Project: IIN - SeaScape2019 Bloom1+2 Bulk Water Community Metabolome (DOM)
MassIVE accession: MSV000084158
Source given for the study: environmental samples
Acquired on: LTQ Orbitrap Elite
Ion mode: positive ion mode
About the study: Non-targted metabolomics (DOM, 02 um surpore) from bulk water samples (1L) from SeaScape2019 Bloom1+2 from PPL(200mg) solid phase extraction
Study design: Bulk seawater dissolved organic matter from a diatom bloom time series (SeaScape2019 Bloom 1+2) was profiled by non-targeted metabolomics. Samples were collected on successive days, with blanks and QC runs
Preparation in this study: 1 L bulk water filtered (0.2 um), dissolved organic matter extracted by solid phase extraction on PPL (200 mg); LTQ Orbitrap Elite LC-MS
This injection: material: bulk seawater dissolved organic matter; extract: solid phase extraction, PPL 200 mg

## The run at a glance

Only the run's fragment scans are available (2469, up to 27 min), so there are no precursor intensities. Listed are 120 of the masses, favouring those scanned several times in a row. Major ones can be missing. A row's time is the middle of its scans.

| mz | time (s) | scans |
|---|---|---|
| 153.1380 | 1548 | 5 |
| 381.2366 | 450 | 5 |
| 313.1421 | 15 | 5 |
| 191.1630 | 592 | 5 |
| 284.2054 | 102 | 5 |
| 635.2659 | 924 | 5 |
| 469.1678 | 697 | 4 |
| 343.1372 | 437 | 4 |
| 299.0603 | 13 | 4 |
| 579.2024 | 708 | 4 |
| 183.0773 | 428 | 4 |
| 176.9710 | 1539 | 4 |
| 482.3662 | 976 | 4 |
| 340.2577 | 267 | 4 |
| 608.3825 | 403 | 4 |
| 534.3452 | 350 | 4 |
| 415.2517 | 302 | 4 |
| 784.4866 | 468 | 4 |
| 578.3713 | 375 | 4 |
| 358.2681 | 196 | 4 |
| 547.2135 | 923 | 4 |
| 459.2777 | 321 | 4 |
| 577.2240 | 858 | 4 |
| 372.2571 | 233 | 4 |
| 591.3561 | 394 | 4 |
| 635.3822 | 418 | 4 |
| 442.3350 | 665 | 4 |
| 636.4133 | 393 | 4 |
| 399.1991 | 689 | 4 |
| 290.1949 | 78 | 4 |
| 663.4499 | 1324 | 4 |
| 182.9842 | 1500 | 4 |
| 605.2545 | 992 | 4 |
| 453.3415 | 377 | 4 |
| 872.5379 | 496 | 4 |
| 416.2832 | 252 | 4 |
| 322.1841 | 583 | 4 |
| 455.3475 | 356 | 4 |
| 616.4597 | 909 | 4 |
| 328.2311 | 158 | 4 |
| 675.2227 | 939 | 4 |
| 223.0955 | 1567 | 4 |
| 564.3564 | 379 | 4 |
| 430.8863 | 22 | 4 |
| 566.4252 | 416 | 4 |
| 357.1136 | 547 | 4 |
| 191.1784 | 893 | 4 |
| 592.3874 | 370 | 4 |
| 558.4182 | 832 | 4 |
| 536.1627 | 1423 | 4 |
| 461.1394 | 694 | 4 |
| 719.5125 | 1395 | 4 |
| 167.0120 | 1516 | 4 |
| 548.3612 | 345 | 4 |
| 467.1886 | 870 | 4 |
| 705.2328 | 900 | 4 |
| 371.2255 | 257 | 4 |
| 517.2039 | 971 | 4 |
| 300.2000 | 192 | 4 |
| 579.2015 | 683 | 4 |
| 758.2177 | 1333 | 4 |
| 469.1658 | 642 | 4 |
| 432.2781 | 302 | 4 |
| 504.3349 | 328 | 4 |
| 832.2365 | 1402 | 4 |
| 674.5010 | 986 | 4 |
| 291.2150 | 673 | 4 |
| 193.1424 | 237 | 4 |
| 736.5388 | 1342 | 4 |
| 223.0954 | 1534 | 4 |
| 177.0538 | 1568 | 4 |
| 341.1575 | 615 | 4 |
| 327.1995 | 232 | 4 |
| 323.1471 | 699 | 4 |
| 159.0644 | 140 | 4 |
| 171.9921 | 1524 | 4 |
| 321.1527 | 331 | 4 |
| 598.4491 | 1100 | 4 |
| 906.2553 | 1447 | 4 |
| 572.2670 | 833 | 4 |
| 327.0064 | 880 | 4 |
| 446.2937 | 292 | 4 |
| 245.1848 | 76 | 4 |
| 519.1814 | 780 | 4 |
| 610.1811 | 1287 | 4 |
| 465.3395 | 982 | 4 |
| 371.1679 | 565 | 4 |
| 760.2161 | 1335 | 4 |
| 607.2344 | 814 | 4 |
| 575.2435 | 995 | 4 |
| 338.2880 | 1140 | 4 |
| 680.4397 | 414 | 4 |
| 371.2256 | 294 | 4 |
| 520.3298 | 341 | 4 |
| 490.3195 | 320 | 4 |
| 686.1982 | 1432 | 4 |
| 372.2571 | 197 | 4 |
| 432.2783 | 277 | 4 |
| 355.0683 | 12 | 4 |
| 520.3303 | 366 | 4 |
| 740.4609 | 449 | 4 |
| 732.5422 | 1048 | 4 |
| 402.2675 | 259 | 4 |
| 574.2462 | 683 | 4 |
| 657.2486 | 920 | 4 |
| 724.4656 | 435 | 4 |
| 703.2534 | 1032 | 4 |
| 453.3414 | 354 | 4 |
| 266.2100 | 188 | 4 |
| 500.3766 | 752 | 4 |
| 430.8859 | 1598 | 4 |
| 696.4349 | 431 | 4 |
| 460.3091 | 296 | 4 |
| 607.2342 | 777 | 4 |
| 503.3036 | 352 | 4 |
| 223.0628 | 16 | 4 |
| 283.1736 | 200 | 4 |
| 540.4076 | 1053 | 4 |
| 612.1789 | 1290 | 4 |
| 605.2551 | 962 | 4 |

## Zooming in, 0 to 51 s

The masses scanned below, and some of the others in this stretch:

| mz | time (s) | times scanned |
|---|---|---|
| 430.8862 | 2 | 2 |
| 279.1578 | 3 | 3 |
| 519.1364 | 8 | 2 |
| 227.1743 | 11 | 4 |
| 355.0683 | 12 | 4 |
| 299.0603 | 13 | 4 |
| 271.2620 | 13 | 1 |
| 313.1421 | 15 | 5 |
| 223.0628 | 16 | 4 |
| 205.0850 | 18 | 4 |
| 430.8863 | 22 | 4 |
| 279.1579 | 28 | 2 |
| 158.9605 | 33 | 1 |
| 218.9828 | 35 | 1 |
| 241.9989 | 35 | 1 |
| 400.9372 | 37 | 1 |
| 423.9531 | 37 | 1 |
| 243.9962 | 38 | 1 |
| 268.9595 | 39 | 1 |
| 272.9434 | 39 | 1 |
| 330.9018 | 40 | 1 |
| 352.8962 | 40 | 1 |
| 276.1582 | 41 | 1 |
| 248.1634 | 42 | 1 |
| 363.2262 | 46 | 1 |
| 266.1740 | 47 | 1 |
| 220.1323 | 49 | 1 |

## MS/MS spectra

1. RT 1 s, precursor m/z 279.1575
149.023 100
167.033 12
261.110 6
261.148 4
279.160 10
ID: Ion C16H23O4+, likely [M+H]+ of C16H22O4; structure open. Estimated probability 0.97. Likely class: Benzene and substituted derivatives.
Annotated peaks: m/z 149.023 C8H5O3+; m/z 167.033 C8H7O4+; m/z 261.148 C16H21O3+ loss of H2O; m/z 279.160 precursor
Candidates for C16H22O4 [M+H]+, with the chance of each: Dibutyl phthalate, CCCCOC(=O)c1ccccc1C(=O)OCCCC, p=0.10; MEHP, CCCCC(CC)COC(=O)c1ccccc1C(=O)O, p=0.04; Diisobutyl phthalate, CC(C)COC(=O)c1ccccc1C(=O)OCC(C)C, p=0.04; something else, p=0.82

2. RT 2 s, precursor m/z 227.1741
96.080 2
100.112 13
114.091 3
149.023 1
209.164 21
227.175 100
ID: Ion C12H23N2O2+, likely [M+H]+ of C12H22N2O2; structure open. Estimated probability 0.93.
Annotated peaks: m/z 96.080 C6H10N+; m/z 100.112 C6H14N+; m/z 114.091 C6H12NO+; m/z 209.164 C12H21N2O+ loss of H2O; m/z 227.175 precursor
Candidates for C12H22N2O2 [M+H]+, with the chance of each: 1,8-diazacyclotetradeca-7,14-diene-7,14-diol, OC1=NCCCCCC(O)=NCCCCC1, p=0.25; 1,8-diazacyclotetradecane-2,7-dione, O=C1CCCCC(=O)NCCCCCCN1, p=0.11; 6-(3,4,5,6-tetrahydro-2H-azepin-7-ylamino)hexanoic acid, O=C(O)CCCCCNC1=NCCCCC1, p=0.06; something else, p=0.58

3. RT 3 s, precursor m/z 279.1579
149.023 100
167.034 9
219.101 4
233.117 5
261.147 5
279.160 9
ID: Ion C16H23O4+, likely [M+H]+ of C16H22O4; structure open. Estimated probability 0.98. Likely class: Benzene and substituted derivatives.
Annotated peaks: m/z 149.023 C8H5O3+; m/z 167.034 C8H7O4+; m/z 219.101 C13H15O3+ loss of C3H8O; m/z 233.117 C14H17O3+ loss of C2H6O; m/z 261.147 C16H21O3+ loss of H2O; m/z 279.160 precursor
Candidates for C16H22O4 [M+H]+, with the chance of each: Dibutyl phthalate, CCCCOC(=O)c1ccccc1C(=O)OCCCC, p=0.10; MEHP, CCCCC(CC)COC(=O)c1ccccc1C(=O)O, p=0.04; Diisobutyl phthalate, CC(C)COC(=O)c1ccccc1C(=O)OCC(C)C, p=0.04; something else, p=0.82

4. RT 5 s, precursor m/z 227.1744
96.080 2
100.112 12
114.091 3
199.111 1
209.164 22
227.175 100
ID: The ion is C12H23N2O2+. Estimated probability 0.99.
Annotated peaks: m/z 96.080 C6H10N+; m/z 100.112 C6H14N+; m/z 114.091 C6H12NO+; m/z 209.164 C12H21N2O+ loss of H2O; m/z 227.175 precursor

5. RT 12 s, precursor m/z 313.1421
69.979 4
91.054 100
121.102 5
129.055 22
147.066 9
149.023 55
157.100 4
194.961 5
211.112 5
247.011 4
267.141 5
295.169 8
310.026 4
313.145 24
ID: [M+H]+ of C19H20O4; probably Benzyl butyl phthalate, CCCCOC(=O)c1ccccc1C(=O)OCc1ccccc1 or a near isomer. Estimated probability 0.80. Likely class: Benzene and substituted derivatives. A better scan would help confirm this.
Annotated peaks: m/z 91.054 C7H7+; m/z 129.055 C6H9O3+; m/z 149.023 C8H5O3+; m/z 313.145 precursor

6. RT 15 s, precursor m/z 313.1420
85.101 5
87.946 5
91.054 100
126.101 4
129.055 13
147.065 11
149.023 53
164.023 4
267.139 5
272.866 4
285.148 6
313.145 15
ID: The ion is C19H21O4+. Estimated probability 1.00. Likely class: Benzene and substituted derivatives.
Annotated peaks: m/z 85.101 C6H13+; m/z 91.054 C7H7+; m/z 129.055 C6H9O3+; m/z 147.065 C6H11O4+; m/z 149.023 C8H5O3+; m/z 285.148 C18H21O3+ loss of CO; m/z 313.145 precursor

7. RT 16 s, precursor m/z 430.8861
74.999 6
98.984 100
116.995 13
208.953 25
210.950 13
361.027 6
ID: Likely inorganic or metal-containing ion. Estimated probability 0.80.

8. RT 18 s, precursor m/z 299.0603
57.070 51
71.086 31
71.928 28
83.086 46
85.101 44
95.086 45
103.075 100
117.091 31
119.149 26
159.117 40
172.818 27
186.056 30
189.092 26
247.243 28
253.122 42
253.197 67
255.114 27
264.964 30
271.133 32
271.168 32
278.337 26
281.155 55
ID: Small ions: 159.117 C12H15+, 95.086 C7H11+, 85.101 C6H13+, 83.086 C6H11+, 71.086 C5H11+, 57.070 C4H9+.

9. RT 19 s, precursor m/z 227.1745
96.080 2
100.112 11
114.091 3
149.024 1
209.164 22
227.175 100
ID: The ion is C12H23N2O2+. Estimated probability 0.99.
Annotated peaks: m/z 96.080 C6H10N+; m/z 100.112 C6H14N+; m/z 114.091 C6H12NO+; m/z 209.164 C12H21N2O+ loss of H2O; m/z 227.175 precursor

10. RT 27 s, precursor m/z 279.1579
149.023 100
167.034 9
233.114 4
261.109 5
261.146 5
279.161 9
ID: Ion C16H23O4+, likely [M+H]+ of C16H22O4; structure open. Estimated probability 0.99. Likely class: Benzene and substituted derivatives.
Annotated peaks: m/z 149.023 C8H5O3+; m/z 167.034 C8H7O4+; m/z 279.161 precursor
Candidates for C16H22O4 [M+H]+, with the chance of each: Dibutyl phthalate, CCCCOC(=O)c1ccccc1C(=O)OCCCC, p=0.10; MEHP, CCCCC(CC)COC(=O)c1ccccc1C(=O)O, p=0.04; Diisobutyl phthalate, CC(C)COC(=O)c1ccccc1C(=O)OCC(C)C, p=0.04; something else, p=0.82

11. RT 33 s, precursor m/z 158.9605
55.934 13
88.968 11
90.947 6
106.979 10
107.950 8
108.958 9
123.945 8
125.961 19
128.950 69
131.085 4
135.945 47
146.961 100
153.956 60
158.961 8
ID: Likely inorganic or metal-containing ion. Estimated probability 0.80.

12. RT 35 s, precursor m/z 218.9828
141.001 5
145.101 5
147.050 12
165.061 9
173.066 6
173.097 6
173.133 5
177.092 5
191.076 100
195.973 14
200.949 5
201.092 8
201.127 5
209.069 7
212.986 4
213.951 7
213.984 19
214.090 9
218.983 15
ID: Likely inorganic or metal-containing ion. A better scan would help confirm this. Estimated probability 0.78.

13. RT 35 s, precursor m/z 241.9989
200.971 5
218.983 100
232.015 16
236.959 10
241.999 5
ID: Likely inorganic or metal-containing ion. Estimated probability 0.80.

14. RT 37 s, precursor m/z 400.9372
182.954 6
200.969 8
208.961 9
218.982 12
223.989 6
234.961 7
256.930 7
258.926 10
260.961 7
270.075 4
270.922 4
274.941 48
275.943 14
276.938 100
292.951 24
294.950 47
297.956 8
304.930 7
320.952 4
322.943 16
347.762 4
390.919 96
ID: Likely inorganic or metal-containing ion. Estimated probability 0.80.

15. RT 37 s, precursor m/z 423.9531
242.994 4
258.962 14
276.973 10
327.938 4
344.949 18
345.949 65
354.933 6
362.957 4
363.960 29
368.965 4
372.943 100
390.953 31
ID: Likely inorganic or metal-containing ion. Estimated probability 0.80.

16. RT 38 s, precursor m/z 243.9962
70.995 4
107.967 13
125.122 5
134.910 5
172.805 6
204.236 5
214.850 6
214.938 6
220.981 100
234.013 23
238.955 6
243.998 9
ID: Likely inorganic or metal-containing ion. Estimated probability 0.80.

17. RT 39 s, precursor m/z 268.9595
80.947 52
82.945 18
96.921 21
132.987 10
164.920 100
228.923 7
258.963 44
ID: Likely inorganic or metal-containing ion. Estimated probability 0.80.

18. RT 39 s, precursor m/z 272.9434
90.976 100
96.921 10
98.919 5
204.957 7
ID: Likely inorganic or metal-containing ion. Estimated probability 0.80.

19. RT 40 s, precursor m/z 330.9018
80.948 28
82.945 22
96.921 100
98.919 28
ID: Likely inorganic or metal-containing ion. Estimated probability 0.80.

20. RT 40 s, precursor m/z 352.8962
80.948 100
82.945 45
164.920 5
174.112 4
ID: Likely inorganic or metal-containing ion. Estimated probability 0.80.

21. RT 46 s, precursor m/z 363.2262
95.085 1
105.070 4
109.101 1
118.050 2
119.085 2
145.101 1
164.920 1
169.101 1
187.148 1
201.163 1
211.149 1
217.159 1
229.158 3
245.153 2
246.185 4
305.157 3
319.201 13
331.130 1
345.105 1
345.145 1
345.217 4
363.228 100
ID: Tentative composition C20H31N2O4+. Estimated probability 0.79.
Annotated peaks: m/z 95.085 C7H11+; m/z 105.070 C8H9+; m/z 109.101 C8H13+; m/z 118.050 C4H8NO3+; m/z 119.085 C9H11+; m/z 145.101 C11H13+; m/z 169.101 C13H13+; m/z 187.148 C14H19+; m/z 201.163 C15H21+; m/z 217.159 C15H21O+; m/z 229.158 C16H21O+; m/z 245.153 C16H21O2+; m/z 246.185 C16H24NO+; m/z 319.201 C18H27N2O3+ loss of C2H4O; m/z 345.217 C20H29N2O3+ loss of H2O; m/z 363.228 precursor

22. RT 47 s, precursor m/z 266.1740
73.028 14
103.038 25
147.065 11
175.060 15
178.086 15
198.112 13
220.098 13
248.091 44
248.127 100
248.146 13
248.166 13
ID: Losses from the precursor: C5H8 to 198.112. Small ions: 103.038 C4H7O3+, 73.028 C3H5O2+.

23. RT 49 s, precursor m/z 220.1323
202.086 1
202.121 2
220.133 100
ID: The ion is C13H18NO2+. A better scan would help confirm this. Estimated probability 0.91.
Annotated peaks: m/z 202.121 C13H16NO+ loss of H2O; m/z 220.133 precursor

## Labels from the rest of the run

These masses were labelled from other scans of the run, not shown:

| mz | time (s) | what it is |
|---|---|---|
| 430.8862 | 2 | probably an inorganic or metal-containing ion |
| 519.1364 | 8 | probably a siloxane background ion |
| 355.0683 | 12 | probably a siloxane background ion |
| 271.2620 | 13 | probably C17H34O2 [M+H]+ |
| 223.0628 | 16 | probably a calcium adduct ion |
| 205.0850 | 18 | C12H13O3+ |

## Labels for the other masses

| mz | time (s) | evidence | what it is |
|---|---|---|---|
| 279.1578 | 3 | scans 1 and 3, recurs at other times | probably C16H22O4 [M+H]+ (perhaps background, or a peak's tail) |
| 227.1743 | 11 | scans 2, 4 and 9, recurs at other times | probably C12H22N2O2 [M+H]+ (perhaps background, or a peak's tail) |
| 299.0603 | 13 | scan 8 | unlabelled |
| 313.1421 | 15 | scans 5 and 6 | likely Benzyl butyl phthalate or an isomer, C19H20O4 [M+H]+, usually a lab contaminant |
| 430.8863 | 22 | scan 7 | probably an inorganic or metal-containing ion |
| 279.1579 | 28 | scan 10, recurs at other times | probably C16H22O4 [M+H]+ (perhaps background, or a peak's tail) |
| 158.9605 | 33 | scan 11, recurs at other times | probably an inorganic or metal-containing ion (perhaps background, or a peak's tail) |
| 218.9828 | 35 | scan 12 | probably an inorganic or metal-containing ion |
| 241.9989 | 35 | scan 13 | probably an inorganic or metal-containing ion |
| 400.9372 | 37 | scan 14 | probably an inorganic or metal-containing ion |
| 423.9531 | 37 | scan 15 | probably an inorganic or metal-containing ion |
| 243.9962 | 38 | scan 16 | probably an inorganic or metal-containing ion |
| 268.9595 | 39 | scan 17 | probably an inorganic or metal-containing ion |
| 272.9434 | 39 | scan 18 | probably an inorganic or metal-containing ion |
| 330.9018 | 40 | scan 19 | probably an inorganic or metal-containing ion |
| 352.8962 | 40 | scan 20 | probably an inorganic or metal-containing ion |
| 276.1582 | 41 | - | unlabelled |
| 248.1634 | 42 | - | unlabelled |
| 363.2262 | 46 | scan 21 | tentatively C20H31N2O4+ |
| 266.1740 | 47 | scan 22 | unlabelled |
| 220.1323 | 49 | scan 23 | probably C13H18NO2+ |